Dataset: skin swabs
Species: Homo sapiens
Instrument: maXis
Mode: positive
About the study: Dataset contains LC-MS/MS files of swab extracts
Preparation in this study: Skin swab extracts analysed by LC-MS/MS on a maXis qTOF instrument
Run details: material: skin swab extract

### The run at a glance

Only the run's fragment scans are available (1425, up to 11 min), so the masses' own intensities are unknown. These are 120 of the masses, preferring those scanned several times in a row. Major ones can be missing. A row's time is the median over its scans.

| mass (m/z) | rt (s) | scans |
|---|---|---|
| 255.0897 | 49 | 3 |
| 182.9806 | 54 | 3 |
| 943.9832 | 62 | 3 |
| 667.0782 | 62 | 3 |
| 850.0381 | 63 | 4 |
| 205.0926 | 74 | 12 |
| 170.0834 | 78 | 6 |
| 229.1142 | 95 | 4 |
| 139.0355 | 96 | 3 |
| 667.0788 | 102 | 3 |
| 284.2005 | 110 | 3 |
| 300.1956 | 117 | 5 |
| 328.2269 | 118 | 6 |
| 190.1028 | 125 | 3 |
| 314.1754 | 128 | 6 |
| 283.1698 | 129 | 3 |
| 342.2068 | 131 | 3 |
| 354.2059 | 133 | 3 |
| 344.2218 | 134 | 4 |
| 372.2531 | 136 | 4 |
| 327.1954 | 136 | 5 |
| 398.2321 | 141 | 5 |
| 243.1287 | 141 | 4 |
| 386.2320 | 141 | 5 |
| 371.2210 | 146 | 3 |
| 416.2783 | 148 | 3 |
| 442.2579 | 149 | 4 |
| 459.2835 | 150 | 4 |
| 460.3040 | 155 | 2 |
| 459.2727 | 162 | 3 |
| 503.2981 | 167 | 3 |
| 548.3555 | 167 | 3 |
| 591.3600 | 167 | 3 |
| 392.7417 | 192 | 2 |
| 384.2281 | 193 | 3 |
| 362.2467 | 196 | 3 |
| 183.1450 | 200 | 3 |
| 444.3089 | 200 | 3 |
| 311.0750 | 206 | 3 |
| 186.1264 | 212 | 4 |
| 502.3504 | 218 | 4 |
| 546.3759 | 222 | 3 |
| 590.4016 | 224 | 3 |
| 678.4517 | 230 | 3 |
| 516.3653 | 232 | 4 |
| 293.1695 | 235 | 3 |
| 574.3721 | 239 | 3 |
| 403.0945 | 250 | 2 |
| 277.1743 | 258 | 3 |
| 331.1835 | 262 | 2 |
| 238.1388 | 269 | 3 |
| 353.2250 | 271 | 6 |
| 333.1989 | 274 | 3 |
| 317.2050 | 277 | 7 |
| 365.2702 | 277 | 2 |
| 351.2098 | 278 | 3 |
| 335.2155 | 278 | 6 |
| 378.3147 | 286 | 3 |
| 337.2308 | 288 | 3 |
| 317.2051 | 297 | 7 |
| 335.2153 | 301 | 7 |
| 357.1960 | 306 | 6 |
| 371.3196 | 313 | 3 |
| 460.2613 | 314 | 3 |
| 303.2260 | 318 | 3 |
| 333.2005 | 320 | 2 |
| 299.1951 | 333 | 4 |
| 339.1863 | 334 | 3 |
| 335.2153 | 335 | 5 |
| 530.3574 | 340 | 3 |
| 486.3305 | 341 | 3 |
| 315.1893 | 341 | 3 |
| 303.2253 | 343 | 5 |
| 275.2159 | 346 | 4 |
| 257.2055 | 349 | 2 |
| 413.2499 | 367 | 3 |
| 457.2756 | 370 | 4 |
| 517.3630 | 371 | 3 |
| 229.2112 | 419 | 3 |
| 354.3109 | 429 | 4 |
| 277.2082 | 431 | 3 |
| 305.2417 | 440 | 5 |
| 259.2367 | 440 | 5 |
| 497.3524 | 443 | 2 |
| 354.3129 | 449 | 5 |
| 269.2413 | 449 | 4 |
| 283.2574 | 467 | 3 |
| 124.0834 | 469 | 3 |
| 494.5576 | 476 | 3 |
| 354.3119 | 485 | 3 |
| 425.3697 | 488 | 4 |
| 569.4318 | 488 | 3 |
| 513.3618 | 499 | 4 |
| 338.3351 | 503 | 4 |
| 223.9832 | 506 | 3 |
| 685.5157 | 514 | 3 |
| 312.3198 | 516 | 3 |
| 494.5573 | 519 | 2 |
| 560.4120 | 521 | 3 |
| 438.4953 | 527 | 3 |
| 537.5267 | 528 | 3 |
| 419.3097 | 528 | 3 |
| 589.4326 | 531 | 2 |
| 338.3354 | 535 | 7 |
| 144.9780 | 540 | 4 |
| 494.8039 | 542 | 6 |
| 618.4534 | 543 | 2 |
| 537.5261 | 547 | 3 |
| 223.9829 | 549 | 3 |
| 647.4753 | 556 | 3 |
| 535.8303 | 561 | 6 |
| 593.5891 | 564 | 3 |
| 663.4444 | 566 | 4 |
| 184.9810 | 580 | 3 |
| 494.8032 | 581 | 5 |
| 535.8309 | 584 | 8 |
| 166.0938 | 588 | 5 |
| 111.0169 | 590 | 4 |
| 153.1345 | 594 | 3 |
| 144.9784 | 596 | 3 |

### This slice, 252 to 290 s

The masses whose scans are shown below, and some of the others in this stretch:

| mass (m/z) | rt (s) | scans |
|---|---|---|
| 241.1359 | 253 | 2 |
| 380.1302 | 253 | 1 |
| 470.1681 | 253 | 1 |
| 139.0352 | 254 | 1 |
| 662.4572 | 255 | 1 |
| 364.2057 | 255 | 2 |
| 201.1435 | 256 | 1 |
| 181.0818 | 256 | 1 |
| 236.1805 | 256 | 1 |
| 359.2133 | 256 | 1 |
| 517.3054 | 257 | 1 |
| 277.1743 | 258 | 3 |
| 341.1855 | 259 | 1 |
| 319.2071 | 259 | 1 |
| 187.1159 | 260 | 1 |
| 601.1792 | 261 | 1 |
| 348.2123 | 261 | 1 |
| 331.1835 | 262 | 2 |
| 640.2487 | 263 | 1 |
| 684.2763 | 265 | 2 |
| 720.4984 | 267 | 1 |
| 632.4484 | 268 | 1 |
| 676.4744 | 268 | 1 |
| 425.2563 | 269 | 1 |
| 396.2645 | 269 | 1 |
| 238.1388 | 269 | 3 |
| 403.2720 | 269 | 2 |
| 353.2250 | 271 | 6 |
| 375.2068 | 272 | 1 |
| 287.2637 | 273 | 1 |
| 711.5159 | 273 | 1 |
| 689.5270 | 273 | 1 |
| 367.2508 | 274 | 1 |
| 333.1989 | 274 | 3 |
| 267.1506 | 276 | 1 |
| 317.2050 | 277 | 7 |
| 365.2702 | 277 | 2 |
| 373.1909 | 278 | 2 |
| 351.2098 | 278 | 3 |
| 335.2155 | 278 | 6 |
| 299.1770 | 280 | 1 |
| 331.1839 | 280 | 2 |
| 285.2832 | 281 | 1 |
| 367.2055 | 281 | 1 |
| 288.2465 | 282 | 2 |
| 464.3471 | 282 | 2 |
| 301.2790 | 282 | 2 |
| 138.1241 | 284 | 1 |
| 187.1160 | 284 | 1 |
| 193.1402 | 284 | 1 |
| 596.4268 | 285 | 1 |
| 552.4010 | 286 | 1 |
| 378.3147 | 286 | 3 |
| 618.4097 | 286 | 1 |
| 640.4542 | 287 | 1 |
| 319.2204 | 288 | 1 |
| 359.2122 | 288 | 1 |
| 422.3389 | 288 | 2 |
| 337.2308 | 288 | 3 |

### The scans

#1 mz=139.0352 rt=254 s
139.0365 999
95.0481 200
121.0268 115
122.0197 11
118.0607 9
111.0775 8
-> Candidate ion formulas, none certain: C5H8NaO3+ 0.10. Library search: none.

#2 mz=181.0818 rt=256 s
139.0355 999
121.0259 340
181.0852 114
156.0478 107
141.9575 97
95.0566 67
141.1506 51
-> Tentative composition C8H14NaO3+. A better scan would help confirm this. (p = 0.72).
Possible structures for C8H14O3 [M+Na]+ (probability):
  Propyl levulinate, CCCOC(=O)CCC(C)=O (0.26)
  other (0.74)
Annotated peaks:
  121.0259: C5H6NaO2+ loss of C3H8O
  139.0355: C5H8NaO3+ loss of C3H6
  181.0852: C8H14NaO3+ (precursor)

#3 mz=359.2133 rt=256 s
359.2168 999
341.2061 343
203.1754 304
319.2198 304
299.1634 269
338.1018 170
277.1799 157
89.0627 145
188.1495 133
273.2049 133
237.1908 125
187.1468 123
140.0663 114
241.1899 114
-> Tentative composition C21H28FN2O2+.

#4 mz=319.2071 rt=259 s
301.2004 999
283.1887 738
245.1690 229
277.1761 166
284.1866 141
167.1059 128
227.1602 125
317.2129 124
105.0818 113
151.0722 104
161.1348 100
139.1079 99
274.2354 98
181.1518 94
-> No confident formula. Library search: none.

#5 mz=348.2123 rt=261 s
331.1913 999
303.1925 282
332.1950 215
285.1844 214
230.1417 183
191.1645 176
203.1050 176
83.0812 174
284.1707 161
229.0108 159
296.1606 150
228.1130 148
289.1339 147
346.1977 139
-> Tentative composition C20H30NO4+. A better scan would help confirm this. (p = 0.82).
Annotated peaks:
  191.1645: C10H23O3+
  203.1050: C13H15O2+
  285.1844: C19H25O2+ loss of CH5NO2
  296.1606: C19H22NO2+
  303.1925: C19H27O3+ loss of CH3NO
  331.1913: C20H27O4+ loss of NH3

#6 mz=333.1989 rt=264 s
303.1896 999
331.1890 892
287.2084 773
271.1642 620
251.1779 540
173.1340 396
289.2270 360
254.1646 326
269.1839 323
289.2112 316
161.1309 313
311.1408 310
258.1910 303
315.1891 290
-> Precursor loses H2O to 315.1891, CH2O to 303.1896, CO2 to 289.2112, CH2O2 + H2O to 269.1839. Candidate ion formulas, none certain: C15H29N2O6+ 0.16. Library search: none.

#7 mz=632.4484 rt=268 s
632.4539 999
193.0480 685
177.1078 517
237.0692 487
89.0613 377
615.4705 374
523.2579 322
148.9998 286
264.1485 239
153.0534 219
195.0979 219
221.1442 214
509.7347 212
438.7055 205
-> By mass alone: 89.0613 C4H9O2+. Often a marker: 89.0613 (polyethylene glycol unit); isomers are possible. No confident formula. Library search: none.

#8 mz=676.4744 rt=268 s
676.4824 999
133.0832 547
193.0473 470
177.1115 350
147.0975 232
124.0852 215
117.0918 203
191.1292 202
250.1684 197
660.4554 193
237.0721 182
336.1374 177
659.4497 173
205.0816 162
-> Precursor loses NH3 to 659.4497. No confident formula. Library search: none.

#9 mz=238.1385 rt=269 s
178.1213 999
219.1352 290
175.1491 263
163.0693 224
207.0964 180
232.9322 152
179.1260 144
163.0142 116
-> Precursor loses CH5N to 207.0964. Candidate ion formulas, none certain: C8H20N3O5+ 0.09. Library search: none.

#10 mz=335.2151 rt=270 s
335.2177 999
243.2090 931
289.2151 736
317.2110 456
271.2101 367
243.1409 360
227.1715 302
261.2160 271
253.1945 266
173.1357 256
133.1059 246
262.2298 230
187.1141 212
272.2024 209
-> Tentative composition C15H31N2O6+. This spectrum alone may not be enough to confirm it.

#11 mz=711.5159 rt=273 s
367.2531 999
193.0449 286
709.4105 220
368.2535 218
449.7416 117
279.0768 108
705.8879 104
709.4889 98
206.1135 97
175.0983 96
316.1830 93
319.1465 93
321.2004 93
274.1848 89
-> Tentative composition C36H72N4NaO8+. This ion alone may not settle the call. (p = 0.70)

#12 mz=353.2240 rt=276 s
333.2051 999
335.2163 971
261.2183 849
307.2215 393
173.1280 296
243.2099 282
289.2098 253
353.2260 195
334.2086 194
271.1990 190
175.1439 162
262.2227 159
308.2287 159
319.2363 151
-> Tentative composition C20H31O5+. What was isolated is the M+2 isotope of that ion.

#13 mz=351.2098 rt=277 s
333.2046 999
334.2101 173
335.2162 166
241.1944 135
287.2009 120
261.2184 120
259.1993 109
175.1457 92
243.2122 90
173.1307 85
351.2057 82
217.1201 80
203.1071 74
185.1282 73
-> Tentative composition C20H29O5+. What was isolated is the M+2 isotope of that ion.

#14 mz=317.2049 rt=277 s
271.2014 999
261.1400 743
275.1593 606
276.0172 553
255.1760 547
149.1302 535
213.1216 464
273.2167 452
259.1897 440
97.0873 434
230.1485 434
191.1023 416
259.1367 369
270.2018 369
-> Precursor loses C3H6 to 275.1593, CO2 to 273.2167, CH2O2 to 271.2014, C4H8 to 261.1400. No confident formula. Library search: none.

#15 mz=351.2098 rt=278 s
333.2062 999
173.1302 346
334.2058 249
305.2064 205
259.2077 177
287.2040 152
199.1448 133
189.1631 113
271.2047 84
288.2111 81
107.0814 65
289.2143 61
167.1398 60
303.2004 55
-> Tentative composition C20H29O5+. What was isolated is the M+2 isotope of that ion.

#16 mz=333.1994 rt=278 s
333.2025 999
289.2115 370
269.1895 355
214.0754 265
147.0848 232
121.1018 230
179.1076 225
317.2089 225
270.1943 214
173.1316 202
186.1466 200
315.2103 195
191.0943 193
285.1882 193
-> Precursor loses CO2 to 289.2115. By mass alone: 121.1018 C9H13+. No confident formula. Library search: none.

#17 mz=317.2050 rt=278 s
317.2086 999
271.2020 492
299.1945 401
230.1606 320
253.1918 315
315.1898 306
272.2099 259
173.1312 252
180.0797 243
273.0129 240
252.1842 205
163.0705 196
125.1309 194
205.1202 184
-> Tentative composition C15H29N2O5+. This spectrum alone may not be enough to confirm it. (p = 0.69).
Annotated peaks:
  125.1309: C9H17+
  163.0705: C5H11N2O4+
  173.1312: C13H17+
  253.1918: C14H25N2O2+ loss of CH2O2 + H2O
  271.2020: C14H27N2O3+ loss of CH2O2
  299.1945: C15H27N2O4+ loss of H2O
  317.2086: C15H29N2O5+ (precursor)

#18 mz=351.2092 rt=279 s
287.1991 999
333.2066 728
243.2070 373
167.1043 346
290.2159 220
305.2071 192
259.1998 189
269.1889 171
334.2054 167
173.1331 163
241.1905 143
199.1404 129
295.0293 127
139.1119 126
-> Tentative composition C20H29O5+. What was isolated is the M+2 isotope of that ion.

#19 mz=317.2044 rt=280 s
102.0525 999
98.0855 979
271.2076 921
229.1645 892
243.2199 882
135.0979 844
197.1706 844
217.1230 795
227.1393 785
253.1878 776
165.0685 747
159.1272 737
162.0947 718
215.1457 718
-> Precursor loses CH2O2 + H2O to 253.1878. No confident formula. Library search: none.

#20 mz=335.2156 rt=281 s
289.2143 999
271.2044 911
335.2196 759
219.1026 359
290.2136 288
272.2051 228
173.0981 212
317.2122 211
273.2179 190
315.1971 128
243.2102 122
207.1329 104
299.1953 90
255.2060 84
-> Tentative composition C20H29O4+. What was isolated is the M+2 isotope of that ion. (p = 0.67)

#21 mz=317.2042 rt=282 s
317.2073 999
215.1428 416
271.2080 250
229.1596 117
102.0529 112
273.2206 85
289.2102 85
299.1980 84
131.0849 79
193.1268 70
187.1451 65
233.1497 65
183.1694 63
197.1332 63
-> Precursor loses CO to 289.2102. By mass alone: 102.0529 C4H8NO2+. No confident formula. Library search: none.

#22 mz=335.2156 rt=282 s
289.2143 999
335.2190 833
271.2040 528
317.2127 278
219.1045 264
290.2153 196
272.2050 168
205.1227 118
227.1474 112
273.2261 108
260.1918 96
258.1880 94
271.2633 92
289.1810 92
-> Tentative composition C15H31N2O6+. This spectrum alone may not be enough to confirm it. (p = 0.66).
Possible structures for C15H30N2O6 [M+H]+ (probability):
  CC(C)(CO)C(O)C(=O)NCCCNC(=O)C(O)C(C)(C)CO (0.41)
  CC(C)(CO)CC(=O)NCC(O)CNC(=O)C(O)C(C)(C)CO (0.04)
  other (0.55)
Annotated peaks:
  205.1227: C13H17O2+
  271.2040: C14H27N2O3+ loss of CH2O2 + H2O
  289.2143: C14H29N2O4+ loss of CH2O2
  335.2190: C15H31N2O6+ (precursor)

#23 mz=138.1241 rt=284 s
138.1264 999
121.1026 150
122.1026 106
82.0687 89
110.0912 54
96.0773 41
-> Tentative composition C7H17NNa+. A better scan would help confirm this.

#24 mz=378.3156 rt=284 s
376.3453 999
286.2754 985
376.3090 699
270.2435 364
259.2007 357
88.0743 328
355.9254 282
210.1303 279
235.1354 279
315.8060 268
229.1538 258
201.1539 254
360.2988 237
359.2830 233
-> By mass alone: 88.0743 C4H10NO+. No confident formula. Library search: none.

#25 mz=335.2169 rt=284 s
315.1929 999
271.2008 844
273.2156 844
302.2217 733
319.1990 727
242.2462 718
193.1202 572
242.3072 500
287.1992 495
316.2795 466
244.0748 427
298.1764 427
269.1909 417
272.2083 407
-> Precursor loses CH2O2 + H2O to 271.2008. Candidate ion formulas, none certain: C15H31N2O6+ 0.24. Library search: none.

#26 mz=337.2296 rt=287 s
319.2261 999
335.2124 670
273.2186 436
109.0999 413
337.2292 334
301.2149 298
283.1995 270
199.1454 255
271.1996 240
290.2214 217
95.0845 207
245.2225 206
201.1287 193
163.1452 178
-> Tentative composition C20H31O4+. What was isolated is the M+2 isotope of that ion.

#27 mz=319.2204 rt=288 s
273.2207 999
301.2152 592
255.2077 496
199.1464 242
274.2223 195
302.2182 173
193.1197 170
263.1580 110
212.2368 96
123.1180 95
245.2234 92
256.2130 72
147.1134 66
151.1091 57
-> Precursor loses C4H8 to 263.1580. By mass alone: 123.1180 C9H15+. No confident formula. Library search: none.

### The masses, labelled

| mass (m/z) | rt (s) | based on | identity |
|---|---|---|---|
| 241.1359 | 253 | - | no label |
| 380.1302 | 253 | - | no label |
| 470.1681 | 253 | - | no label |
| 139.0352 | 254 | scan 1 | no label |
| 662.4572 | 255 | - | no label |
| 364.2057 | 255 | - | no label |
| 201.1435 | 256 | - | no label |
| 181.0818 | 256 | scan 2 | tentatively C8H14NaO3+ |
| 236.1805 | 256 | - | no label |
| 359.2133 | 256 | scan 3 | tentatively C21H28FN2O2+ |
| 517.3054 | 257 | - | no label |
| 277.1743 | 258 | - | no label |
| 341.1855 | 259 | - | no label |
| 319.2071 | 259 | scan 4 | no label |
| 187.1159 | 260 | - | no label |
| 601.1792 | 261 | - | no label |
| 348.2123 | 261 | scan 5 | tentatively C20H30NO4+ |
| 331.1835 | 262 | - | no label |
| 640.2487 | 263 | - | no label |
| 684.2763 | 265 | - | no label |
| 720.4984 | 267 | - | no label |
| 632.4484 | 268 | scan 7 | no label |
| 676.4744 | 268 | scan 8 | no label |
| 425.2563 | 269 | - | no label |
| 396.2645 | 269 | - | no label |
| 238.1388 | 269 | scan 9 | no label |
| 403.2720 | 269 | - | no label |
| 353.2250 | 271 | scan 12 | perhaps an isotope peak of C20H31O5+ |
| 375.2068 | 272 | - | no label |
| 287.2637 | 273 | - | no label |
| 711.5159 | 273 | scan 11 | tentatively C36H72N4NaO8+ |
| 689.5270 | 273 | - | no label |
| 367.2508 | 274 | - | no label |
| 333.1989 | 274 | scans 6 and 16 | no label |
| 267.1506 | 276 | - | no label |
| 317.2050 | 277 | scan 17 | tentatively C15H29N2O5+ |
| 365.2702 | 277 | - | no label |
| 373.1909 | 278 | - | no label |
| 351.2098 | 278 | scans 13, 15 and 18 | perhaps an isotope peak of C20H29O5+ |
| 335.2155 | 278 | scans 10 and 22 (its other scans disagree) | tentatively C15H31N2O6+ |
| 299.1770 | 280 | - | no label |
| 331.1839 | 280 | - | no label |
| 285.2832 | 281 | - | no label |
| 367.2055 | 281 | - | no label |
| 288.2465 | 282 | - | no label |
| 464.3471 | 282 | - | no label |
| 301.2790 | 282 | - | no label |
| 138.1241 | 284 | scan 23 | tentatively C7H17NNa+ |
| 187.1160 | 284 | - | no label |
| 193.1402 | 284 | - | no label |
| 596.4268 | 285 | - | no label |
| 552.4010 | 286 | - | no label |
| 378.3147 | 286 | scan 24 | no label |
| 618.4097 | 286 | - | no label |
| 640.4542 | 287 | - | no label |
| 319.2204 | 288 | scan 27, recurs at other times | no label (perhaps background, or a peak's tail) |
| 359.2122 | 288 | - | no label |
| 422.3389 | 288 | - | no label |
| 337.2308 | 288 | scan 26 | perhaps an isotope peak of C20H31O4+ |